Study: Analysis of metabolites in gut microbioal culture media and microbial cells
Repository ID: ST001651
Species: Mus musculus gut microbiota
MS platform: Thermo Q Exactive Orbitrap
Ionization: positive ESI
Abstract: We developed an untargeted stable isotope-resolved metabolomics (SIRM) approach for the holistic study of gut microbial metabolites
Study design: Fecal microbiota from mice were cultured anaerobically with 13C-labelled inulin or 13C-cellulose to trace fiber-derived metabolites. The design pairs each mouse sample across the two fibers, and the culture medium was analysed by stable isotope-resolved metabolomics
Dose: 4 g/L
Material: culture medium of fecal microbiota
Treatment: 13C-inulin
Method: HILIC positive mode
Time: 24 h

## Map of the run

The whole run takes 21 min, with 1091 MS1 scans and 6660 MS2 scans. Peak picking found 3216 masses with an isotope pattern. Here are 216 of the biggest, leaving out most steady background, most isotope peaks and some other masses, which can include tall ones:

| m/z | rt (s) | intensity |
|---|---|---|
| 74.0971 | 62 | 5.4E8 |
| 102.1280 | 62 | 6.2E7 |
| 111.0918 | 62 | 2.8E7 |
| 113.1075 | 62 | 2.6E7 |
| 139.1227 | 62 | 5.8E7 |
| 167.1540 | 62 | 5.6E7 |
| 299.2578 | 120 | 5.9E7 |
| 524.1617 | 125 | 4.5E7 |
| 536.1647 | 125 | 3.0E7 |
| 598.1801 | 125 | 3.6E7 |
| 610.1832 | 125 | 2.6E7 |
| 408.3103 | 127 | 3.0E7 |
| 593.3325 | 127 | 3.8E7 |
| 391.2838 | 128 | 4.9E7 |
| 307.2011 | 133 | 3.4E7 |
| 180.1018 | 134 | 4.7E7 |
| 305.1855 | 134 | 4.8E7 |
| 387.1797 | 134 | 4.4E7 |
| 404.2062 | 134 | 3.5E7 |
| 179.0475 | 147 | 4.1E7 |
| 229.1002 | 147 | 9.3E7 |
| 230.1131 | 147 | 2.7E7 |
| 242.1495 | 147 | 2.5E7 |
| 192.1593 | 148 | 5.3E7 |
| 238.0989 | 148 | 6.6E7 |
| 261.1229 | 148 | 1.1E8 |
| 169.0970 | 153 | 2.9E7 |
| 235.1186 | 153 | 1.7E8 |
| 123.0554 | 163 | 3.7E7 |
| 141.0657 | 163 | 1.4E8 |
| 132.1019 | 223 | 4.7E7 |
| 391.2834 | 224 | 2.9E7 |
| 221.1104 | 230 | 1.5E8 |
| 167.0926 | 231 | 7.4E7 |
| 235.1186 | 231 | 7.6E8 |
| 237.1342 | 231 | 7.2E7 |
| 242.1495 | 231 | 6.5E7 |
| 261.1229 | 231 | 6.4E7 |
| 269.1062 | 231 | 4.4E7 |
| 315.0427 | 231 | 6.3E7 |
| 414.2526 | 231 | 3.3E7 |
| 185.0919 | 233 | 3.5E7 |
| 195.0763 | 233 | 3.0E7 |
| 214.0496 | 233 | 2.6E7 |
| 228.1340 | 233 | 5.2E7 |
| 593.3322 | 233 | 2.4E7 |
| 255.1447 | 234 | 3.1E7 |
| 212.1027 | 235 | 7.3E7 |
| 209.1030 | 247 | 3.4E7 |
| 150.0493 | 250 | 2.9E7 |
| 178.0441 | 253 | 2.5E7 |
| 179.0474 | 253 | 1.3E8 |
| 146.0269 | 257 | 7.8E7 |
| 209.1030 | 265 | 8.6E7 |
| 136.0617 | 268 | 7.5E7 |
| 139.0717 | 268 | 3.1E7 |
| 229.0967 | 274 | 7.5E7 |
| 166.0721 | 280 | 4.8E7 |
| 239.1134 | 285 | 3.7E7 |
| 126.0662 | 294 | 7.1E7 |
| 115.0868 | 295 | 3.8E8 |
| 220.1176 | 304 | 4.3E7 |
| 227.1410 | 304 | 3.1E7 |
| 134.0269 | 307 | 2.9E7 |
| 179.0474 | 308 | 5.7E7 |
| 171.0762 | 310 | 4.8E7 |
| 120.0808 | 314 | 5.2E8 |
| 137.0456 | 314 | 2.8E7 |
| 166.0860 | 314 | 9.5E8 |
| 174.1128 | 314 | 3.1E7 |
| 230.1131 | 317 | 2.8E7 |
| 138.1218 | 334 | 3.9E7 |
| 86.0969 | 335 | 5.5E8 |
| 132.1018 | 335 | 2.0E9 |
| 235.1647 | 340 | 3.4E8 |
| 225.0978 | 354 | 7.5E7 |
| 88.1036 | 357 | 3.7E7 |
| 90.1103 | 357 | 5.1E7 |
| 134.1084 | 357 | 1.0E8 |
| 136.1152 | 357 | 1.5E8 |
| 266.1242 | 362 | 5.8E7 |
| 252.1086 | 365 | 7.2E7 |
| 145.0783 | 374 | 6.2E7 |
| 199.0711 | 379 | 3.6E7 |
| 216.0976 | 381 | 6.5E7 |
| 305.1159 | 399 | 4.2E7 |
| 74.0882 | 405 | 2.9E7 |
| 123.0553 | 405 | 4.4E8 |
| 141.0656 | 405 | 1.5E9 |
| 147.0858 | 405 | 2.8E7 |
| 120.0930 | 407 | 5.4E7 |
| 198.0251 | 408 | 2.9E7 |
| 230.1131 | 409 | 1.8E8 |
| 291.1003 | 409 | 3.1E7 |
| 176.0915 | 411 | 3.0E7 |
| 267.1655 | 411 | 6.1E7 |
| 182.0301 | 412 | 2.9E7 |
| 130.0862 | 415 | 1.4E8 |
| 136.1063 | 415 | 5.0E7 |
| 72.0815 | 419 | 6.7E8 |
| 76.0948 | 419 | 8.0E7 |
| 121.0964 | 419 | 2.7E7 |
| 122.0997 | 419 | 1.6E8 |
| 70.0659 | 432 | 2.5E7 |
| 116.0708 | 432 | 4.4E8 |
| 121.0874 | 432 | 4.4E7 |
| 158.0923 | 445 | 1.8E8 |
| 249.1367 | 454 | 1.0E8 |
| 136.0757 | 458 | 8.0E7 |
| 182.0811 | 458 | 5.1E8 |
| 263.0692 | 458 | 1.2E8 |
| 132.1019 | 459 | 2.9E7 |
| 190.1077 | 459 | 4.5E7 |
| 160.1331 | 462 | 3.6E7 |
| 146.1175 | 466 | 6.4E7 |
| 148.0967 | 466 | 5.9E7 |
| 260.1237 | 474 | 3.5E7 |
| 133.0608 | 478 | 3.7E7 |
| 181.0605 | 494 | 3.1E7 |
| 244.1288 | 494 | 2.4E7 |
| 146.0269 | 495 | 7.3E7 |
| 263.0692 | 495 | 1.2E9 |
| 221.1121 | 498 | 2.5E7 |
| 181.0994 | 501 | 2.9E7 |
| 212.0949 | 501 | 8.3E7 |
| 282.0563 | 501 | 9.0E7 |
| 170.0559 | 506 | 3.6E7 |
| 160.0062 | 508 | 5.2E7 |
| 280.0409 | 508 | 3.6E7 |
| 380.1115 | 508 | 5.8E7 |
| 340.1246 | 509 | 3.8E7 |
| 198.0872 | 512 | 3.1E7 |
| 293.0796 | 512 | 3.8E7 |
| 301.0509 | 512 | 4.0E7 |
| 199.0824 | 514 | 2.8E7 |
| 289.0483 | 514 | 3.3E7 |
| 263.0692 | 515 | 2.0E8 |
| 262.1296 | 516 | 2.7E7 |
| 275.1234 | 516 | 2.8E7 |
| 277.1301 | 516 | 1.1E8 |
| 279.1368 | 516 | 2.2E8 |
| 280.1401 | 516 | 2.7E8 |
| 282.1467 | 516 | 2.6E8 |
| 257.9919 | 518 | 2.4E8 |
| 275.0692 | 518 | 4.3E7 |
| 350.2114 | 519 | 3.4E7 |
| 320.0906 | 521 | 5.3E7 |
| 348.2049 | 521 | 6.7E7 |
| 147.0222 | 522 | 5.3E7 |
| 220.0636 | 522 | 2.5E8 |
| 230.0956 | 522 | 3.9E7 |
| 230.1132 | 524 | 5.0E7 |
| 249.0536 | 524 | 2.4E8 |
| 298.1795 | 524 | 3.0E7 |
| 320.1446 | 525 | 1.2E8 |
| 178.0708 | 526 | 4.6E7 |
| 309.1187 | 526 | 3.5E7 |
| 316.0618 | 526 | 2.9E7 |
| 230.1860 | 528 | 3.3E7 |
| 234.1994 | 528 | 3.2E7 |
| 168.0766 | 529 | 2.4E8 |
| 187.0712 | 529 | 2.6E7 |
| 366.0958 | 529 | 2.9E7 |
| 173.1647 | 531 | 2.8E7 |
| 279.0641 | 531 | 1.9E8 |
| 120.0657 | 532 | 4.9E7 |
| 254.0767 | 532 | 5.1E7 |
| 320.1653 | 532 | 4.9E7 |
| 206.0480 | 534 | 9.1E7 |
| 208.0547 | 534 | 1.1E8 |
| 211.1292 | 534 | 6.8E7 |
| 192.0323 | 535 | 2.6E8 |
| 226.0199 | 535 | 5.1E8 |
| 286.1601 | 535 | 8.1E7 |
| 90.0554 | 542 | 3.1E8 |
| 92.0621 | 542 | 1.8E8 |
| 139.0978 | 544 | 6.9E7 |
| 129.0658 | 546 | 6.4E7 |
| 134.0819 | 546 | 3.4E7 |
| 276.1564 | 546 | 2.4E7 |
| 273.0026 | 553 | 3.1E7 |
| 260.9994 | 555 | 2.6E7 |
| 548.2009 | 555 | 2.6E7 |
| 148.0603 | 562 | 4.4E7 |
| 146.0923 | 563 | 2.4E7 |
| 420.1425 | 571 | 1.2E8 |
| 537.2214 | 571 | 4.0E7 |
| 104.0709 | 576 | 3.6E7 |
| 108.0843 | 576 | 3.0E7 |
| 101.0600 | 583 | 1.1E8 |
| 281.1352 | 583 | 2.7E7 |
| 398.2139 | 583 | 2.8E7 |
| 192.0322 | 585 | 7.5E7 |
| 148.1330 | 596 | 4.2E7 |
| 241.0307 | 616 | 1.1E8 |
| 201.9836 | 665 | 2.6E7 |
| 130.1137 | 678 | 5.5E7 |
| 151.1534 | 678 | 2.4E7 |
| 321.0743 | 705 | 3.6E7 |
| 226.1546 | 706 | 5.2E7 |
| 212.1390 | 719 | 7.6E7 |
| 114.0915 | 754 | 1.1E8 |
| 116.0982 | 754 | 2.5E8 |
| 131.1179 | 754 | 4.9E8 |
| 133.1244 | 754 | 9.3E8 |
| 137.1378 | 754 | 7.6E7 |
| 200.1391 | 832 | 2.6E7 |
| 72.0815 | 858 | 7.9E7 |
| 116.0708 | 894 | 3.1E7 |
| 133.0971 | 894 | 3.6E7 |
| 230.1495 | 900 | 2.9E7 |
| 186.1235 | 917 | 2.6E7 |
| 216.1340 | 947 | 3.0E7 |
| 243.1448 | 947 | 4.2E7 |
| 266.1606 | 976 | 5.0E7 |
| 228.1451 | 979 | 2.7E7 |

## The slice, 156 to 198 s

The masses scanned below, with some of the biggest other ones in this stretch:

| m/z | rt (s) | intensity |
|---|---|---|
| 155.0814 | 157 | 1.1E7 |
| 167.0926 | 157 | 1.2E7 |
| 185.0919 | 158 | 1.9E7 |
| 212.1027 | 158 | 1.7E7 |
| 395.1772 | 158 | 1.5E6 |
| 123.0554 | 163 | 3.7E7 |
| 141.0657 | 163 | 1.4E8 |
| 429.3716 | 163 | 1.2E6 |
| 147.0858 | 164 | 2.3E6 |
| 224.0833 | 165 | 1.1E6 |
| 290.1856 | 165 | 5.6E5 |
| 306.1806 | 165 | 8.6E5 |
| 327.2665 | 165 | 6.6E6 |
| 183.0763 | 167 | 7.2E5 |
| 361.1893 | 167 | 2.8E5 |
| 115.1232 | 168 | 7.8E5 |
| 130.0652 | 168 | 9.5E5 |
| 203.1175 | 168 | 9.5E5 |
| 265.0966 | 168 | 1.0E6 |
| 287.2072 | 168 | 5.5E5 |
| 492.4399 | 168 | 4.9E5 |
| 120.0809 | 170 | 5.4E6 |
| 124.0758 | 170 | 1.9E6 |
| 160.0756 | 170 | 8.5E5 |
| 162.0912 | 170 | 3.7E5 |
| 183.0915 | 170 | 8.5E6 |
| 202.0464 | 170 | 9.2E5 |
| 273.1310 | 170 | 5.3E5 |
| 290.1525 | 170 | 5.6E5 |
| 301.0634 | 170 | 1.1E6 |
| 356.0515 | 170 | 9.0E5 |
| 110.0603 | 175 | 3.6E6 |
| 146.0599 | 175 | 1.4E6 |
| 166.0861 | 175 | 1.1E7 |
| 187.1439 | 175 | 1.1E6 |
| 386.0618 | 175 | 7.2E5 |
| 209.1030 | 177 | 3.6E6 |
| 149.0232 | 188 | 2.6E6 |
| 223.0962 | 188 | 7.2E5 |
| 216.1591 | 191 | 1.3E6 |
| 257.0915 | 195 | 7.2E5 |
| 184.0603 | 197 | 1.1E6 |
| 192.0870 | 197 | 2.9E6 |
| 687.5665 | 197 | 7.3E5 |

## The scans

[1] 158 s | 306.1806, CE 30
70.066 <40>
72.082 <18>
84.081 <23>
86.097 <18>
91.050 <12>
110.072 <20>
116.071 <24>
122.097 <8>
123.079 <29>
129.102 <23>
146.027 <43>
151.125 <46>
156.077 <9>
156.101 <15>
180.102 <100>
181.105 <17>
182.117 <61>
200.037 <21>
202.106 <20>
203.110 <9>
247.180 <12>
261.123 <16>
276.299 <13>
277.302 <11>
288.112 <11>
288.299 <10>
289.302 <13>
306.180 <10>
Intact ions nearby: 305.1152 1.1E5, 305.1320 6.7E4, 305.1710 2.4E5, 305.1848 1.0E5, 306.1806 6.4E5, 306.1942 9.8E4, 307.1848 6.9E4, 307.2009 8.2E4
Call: Precursor loses C2H7N to 261.123. By mass alone: 156.077 C6H10N3O2+, 129.102 C6H13N2O+, 122.097 C8H12N+, 116.071 C5H10NO2+, 110.072 C5H8N3+, 86.097 C5H12N+, 84.081 C5H10N+. Often a marker: 110.072 (histidine immonium), 86.097 (leucine or isoleucine immonium), 84.081 (lysine or pipecolate immonium); isomers are possible.

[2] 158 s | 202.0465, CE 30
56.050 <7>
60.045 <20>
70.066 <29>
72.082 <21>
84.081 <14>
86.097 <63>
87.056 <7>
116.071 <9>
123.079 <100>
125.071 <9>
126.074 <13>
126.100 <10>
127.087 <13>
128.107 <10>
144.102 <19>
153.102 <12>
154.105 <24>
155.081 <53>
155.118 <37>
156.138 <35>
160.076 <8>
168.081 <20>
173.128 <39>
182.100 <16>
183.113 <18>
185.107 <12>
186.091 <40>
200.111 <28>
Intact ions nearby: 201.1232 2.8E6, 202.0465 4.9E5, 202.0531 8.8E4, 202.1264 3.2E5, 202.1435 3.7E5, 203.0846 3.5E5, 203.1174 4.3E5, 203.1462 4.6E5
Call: By mass alone: 87.056 C3H7N2O+. The spectrum may be mixed.

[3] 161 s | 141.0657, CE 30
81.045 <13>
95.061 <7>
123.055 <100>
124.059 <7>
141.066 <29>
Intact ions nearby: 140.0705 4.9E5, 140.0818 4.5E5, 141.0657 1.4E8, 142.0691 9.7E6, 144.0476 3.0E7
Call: Tentatively imidazole propionate, O=C(O)CCc1c[nH]cn1 (C6H8N2O2, [M+H]+).
Ranked candidates for C6H8N2O2 [M+H]+:
imidazole propionate, O=C(O)CCc1c[nH]cn1 0.53
2-(1,2-dihydropyrazin-2-yl)acetic acid, O=C(O)CC1C=NC=CN1 0.05
none of these 0.42
Assigned peaks:
141.066 precursor
123.055 C6H7N2O+
95.061 C5H7N2+
81.045 C4H5N2+

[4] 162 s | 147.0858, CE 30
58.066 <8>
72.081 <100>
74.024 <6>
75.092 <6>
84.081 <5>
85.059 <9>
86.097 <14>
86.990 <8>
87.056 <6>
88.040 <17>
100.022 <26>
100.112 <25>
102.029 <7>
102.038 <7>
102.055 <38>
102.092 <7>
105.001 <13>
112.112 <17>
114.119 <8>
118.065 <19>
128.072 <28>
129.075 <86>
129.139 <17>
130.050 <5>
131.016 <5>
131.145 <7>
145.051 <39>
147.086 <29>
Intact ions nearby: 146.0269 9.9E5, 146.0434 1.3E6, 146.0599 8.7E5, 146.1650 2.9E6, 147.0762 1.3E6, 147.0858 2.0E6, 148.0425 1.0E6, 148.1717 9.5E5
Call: Precursor loses H2O to 129.075. The spectrum may be mixed.

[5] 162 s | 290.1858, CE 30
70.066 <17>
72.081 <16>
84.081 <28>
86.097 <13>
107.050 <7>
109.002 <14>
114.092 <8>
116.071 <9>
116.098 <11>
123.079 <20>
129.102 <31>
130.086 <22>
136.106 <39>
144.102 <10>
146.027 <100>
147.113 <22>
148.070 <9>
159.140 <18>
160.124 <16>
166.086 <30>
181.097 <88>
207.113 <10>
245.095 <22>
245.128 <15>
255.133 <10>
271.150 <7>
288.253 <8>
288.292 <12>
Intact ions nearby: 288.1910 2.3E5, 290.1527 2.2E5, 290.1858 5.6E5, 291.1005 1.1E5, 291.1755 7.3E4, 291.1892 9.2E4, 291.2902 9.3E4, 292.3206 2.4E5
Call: Precursor loses C2H7N to 245.128. By mass alone: 144.102 C7H14NO2+, 130.086 C6H12NO2+, 129.102 C6H13N2O+, 116.071 C5H10NO2+, 114.092 C6H12NO+, 107.050 C7H7O+, 86.097 C5H12N+, 84.081 C5H10N+, 72.081 C4H10N+. Often a marker: 84.081 (lysine or pipecolate immonium); isomers are possible.

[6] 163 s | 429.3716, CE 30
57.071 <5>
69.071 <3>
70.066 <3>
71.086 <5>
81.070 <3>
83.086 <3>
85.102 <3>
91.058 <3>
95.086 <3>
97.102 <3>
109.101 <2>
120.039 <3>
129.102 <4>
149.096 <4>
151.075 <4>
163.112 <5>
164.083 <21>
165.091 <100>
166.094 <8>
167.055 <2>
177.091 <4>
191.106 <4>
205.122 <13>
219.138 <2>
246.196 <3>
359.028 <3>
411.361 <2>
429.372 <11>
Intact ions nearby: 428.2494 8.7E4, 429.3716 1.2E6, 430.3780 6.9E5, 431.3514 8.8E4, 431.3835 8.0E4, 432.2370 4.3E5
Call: Ion formula C29H49O2+; adduct and structure open. Likely class: Prenol lipids.
Ranked candidates for C29H48O2 [M+H]+:
Cc1c(C)c2c(c(C)c1O)CCC(C)(C=CCC(C)CCCC(C)CCCC(C)C)O2 0.26
none of these 0.74
Assigned peaks:
429.372 precursor
205.122 C13H17O2+
165.091 C10H13O2+
164.083 C10H12O2+•
163.112 C11H15O+
151.075 C9H11O2+
149.096 C10H13O+
71.086 C5H11+
57.071 C4H9+

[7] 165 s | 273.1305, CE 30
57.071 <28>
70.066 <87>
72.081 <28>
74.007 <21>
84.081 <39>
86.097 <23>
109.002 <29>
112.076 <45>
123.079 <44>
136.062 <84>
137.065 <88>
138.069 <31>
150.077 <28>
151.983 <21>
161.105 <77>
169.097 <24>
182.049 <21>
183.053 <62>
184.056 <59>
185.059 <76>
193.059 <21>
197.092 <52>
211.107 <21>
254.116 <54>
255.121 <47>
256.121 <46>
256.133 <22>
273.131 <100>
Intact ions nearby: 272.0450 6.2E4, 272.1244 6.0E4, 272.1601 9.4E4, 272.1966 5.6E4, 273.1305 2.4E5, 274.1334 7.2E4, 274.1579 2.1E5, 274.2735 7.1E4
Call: Precursor loses H2O to 255.121. By mass alone: 136.062 C5H6N5+, 112.076 C6H10NO+, 72.081 C4H10N+, 70.066 C4H8N+. Often a marker: 136.062 (protonated adenine), 70.066 (proline immonium); isomers are possible.

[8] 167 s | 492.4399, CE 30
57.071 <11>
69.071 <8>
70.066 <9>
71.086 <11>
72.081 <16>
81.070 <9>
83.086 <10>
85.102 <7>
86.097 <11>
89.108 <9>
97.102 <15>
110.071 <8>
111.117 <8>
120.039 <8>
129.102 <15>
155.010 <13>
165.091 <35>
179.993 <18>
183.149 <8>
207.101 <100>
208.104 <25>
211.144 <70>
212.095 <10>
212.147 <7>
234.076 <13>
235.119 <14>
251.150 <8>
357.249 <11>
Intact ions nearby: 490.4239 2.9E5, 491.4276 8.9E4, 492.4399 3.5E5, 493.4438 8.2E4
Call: Best ion formula, uncertain: C31H58NO3+. This spectrum alone may not be enough to confirm it.
Ranked candidates for C31H54O3 [M+NH4]+:
octadecyl 3-(3-tert-butyl-4-hydroxyphenyl)propanoate, CCCCCCCCCCCCCCCCCCOC(=O)CCc1ccc(O)c(C(C)(C)C)c1 0.36
none of these 0.64
Assigned peaks:
207.101 C12H15O3+
165.091 C10H13O2+
111.117 C8H15+
97.102 C7H13+
85.102 C6H13+
83.086 C6H11+
81.070 C6H9+
71.086 C5H11+
69.071 C5H9+
57.071 C4H9+

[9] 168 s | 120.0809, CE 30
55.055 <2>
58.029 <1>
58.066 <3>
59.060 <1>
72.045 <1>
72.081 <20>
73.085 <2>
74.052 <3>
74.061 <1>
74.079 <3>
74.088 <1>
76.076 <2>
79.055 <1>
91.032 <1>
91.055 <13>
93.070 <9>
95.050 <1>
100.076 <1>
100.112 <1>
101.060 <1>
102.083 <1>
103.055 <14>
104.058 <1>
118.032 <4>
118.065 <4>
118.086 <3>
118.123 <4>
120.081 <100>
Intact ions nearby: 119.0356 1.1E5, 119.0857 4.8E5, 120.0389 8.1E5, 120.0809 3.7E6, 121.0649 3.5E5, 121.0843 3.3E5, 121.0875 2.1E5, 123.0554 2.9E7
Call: Ion formula C8H10N+; adduct and structure open.

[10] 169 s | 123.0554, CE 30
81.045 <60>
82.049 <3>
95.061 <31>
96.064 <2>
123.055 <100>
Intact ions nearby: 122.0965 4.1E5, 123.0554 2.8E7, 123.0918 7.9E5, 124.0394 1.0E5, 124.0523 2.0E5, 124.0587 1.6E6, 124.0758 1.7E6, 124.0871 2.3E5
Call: Comes out with scan 3, and the two masses fit one molecule, C6H8N2O2, as [M+H]+ there and [M+H-H2O]+ here. The ion is then C6H7N2O+.
Assigned peaks:
123.055 precursor
95.061 C5H7N2+
81.045 C4H5N2+

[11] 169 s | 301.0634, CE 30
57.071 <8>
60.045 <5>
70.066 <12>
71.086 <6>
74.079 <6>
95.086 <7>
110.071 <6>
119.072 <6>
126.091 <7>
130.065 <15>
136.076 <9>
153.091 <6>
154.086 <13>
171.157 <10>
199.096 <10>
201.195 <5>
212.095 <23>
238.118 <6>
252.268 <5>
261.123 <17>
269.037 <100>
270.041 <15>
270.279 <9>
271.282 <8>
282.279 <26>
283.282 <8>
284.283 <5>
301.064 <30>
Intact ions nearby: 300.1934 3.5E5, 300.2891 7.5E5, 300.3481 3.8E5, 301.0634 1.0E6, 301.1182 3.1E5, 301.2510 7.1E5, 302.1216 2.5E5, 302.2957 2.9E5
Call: Formula candidates: C15H13N2O3S+, score 0.14. Precursor loses CH4O to 269.037. By mass alone: 136.076 C8H10NO+, 130.065 C9H8N+, 95.086 C7H11+, 71.086 C5H11+, 70.066 C4H8N+. Often a marker: 130.065 (indole methylene); isomers are possible. The spectrum may be mixed.

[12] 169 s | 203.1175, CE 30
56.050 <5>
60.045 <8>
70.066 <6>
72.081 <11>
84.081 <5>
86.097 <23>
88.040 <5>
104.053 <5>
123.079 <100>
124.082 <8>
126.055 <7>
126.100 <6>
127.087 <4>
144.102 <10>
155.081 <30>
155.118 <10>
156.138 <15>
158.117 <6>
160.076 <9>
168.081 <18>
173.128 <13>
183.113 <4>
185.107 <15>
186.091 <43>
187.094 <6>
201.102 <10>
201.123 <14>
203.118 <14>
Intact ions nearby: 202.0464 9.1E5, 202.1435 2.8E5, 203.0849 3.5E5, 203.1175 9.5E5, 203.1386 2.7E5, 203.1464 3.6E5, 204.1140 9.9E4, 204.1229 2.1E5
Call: Best ion formula, uncertain: C12H15N2O+. This ion alone may not settle the call. The spectrum may be mixed.

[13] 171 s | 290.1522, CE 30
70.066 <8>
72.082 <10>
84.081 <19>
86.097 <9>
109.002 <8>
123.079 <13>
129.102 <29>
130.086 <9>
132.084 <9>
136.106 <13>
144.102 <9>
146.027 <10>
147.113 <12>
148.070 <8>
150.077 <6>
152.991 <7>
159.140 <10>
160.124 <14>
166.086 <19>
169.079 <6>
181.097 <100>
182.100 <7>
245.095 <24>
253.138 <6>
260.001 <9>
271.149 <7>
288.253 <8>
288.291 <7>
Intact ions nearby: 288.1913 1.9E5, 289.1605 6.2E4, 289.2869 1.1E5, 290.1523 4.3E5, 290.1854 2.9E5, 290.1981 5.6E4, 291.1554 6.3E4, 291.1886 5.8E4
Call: Formula candidates: C12H24N3O3S+, score 0.09. Precursor loses C2H7N to 245.095. By mass alone: 147.113 C6H15N2O2+, 144.102 C7H14NO2+, 130.086 C6H12NO2+, 129.102 C6H13N2O+, 86.097 C5H12N+, 84.081 C5H10N+, 72.082 C4H10N+, 70.066 C4H8N+. Often a marker: 84.081 (lysine or pipecolate immonium); isomers are possible.

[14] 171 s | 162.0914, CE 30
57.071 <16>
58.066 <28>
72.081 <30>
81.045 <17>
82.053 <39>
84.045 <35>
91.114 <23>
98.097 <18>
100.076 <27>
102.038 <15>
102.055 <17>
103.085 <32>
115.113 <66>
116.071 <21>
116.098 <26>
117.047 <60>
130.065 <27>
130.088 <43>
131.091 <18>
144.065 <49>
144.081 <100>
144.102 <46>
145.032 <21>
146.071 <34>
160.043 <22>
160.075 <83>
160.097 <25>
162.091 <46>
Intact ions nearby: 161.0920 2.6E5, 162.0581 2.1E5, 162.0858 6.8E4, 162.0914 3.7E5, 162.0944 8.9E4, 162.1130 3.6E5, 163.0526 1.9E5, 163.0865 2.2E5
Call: Best ion formula, uncertain: C10H12NO+. The spectrum may be mixed.

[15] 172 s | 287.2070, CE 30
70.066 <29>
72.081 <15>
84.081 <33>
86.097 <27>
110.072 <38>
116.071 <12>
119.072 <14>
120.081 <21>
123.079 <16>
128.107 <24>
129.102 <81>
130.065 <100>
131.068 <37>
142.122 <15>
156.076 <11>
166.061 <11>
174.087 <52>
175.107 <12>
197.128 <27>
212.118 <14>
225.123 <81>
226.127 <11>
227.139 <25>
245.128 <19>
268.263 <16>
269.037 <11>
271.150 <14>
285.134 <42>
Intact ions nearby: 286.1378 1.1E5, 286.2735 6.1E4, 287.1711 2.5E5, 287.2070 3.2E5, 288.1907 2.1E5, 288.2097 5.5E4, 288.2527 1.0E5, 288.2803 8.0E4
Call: Best ion formula, uncertain: C13H27N4O3+. This spectrum alone may not be enough to confirm it.
Assigned peaks:
227.139 C11H19N2O3+
197.128 C10H17N2O2+
175.107 C7H15N2O3+
174.087 C6H12N3O3+
156.076 C6H10N3O2+
142.122 C8H16NO+
130.065 C9H8N+
129.102 C6H13N2O+
128.107 C7H14NO+
123.079 C6H9N3+•
120.081 C8H10N+
116.071 C5H10NO2+
110.072 C5H8N3+
86.097 C5H12N+
84.081 C5H10N+
72.081 C4H10N+
70.066 C4H8N+

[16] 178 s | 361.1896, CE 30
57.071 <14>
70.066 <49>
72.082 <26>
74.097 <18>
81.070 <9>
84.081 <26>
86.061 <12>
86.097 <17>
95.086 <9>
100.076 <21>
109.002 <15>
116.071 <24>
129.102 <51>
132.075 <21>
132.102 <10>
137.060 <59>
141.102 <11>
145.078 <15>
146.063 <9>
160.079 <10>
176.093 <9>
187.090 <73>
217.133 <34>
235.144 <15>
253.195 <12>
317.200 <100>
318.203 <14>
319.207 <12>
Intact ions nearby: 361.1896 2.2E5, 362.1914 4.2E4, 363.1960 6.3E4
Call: Formula candidates: C15H29N4O4S+, score 0.35. Precursor loses CO2 to 317.200. By mass alone: 141.102 C7H13N2O+, 132.102 C6H14NO2+, 129.102 C6H13N2O+, 116.071 C5H10NO2+, 100.076 C5H10NO+, 95.086 C7H11+, 86.097 C5H12N+, 86.061 C4H8NO+, 84.081 C5H10N+, 81.070 C6H9+, 74.097 C4H12N+, 72.082 C4H10N+. Often a marker: 86.097 (leucine or isoleucine immonium), 84.081 (lysine or pipecolate immonium); isomers are possible.

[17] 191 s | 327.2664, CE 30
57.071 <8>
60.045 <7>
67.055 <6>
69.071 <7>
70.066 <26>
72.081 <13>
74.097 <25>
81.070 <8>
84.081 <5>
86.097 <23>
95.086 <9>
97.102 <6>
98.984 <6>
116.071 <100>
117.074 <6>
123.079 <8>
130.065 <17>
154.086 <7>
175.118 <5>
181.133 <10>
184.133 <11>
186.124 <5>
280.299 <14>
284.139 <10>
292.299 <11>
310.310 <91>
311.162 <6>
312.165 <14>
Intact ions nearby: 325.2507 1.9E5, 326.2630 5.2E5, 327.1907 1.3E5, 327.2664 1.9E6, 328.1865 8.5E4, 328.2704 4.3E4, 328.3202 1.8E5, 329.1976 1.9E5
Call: By mass alone: 116.071 C5H10NO2+, 97.102 C7H13+, 95.086 C7H11+, 86.097 C5H12N+, 84.081 C5H10N+, 81.070 C6H9+, 74.097 C4H12N+, 72.081 C4H10N+, 70.066 C4H8N+, 69.071 C5H9+, 67.055 C5H7+. Often a marker: 86.097 (leucine or isoleucine immonium), 70.066 (proline immonium); isomers are possible.

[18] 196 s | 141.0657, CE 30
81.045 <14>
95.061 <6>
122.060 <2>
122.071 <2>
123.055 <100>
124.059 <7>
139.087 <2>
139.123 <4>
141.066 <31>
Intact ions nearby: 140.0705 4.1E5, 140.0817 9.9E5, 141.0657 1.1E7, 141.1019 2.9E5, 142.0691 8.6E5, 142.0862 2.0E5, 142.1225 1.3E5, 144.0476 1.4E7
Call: Tentatively imidazole propionate, O=C(O)CCc1c[nH]cn1 (C6H8N2O2, [M+H]+). Likely class: Azoles.
Ranked candidates for C6H8N2O2 [M+H]+:
imidazole propionate, O=C(O)CCc1c[nH]cn1 0.52
2-(1,2-dihydropyrazin-2-yl)acetic acid, O=C(O)CC1C=NC=CN1 0.05
none of these 0.43
Assigned peaks:
141.066 precursor
123.055 C6H7N2O+
95.061 C5H7N2+
81.045 C4H5N2+

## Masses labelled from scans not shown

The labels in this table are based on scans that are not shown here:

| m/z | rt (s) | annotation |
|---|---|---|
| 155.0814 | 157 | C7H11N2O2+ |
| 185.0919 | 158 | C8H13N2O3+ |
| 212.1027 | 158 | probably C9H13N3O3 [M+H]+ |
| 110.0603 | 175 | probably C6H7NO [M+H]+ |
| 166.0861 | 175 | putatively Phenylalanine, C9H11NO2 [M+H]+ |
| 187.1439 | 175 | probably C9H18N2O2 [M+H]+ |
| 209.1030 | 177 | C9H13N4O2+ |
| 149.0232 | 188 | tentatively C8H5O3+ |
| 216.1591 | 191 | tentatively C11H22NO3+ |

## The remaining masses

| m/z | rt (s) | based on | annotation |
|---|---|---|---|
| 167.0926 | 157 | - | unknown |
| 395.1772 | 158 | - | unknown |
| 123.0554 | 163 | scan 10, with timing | probably [M+H-H2O]+ of the molecule that gives 141.0657 (tentatively imidazole propionate) |
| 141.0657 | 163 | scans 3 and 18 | tentatively imidazole propionate, C6H8N2O2 [M+H]+ |
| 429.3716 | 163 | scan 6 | C29H49O2+ |
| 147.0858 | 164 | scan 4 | unknown |
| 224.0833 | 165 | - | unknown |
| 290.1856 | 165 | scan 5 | unknown |
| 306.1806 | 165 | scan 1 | unknown |
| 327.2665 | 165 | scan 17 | unknown |
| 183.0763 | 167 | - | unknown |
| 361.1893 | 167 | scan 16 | unknown |
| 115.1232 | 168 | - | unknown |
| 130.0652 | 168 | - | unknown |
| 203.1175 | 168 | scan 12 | tentatively C12H15N2O+ (the spectrum may be mixed) |
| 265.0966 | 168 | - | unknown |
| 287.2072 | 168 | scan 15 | tentatively C13H27N4O3+ |
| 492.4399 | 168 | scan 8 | tentatively C31H58NO3+ |
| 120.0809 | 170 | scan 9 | probably C8H10N+ |
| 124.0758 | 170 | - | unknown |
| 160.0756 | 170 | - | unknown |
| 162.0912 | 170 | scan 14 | tentatively C10H12NO+ (the spectrum may be mixed) |
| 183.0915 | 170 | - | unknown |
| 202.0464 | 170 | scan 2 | unknown |
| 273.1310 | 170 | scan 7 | unknown |
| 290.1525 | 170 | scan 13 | unknown |
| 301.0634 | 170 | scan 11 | unknown |
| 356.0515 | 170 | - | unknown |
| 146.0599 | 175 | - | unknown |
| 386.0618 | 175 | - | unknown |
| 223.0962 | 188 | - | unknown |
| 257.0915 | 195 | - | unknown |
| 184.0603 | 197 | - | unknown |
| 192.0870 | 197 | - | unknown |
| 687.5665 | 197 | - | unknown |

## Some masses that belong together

- At 163 s, 2 masses probably come from one molecule, tentatively imidazole propionate (C6H8N2O2): 141.0657 [M+H]+ and 123.0554 [M+H-H2O]+.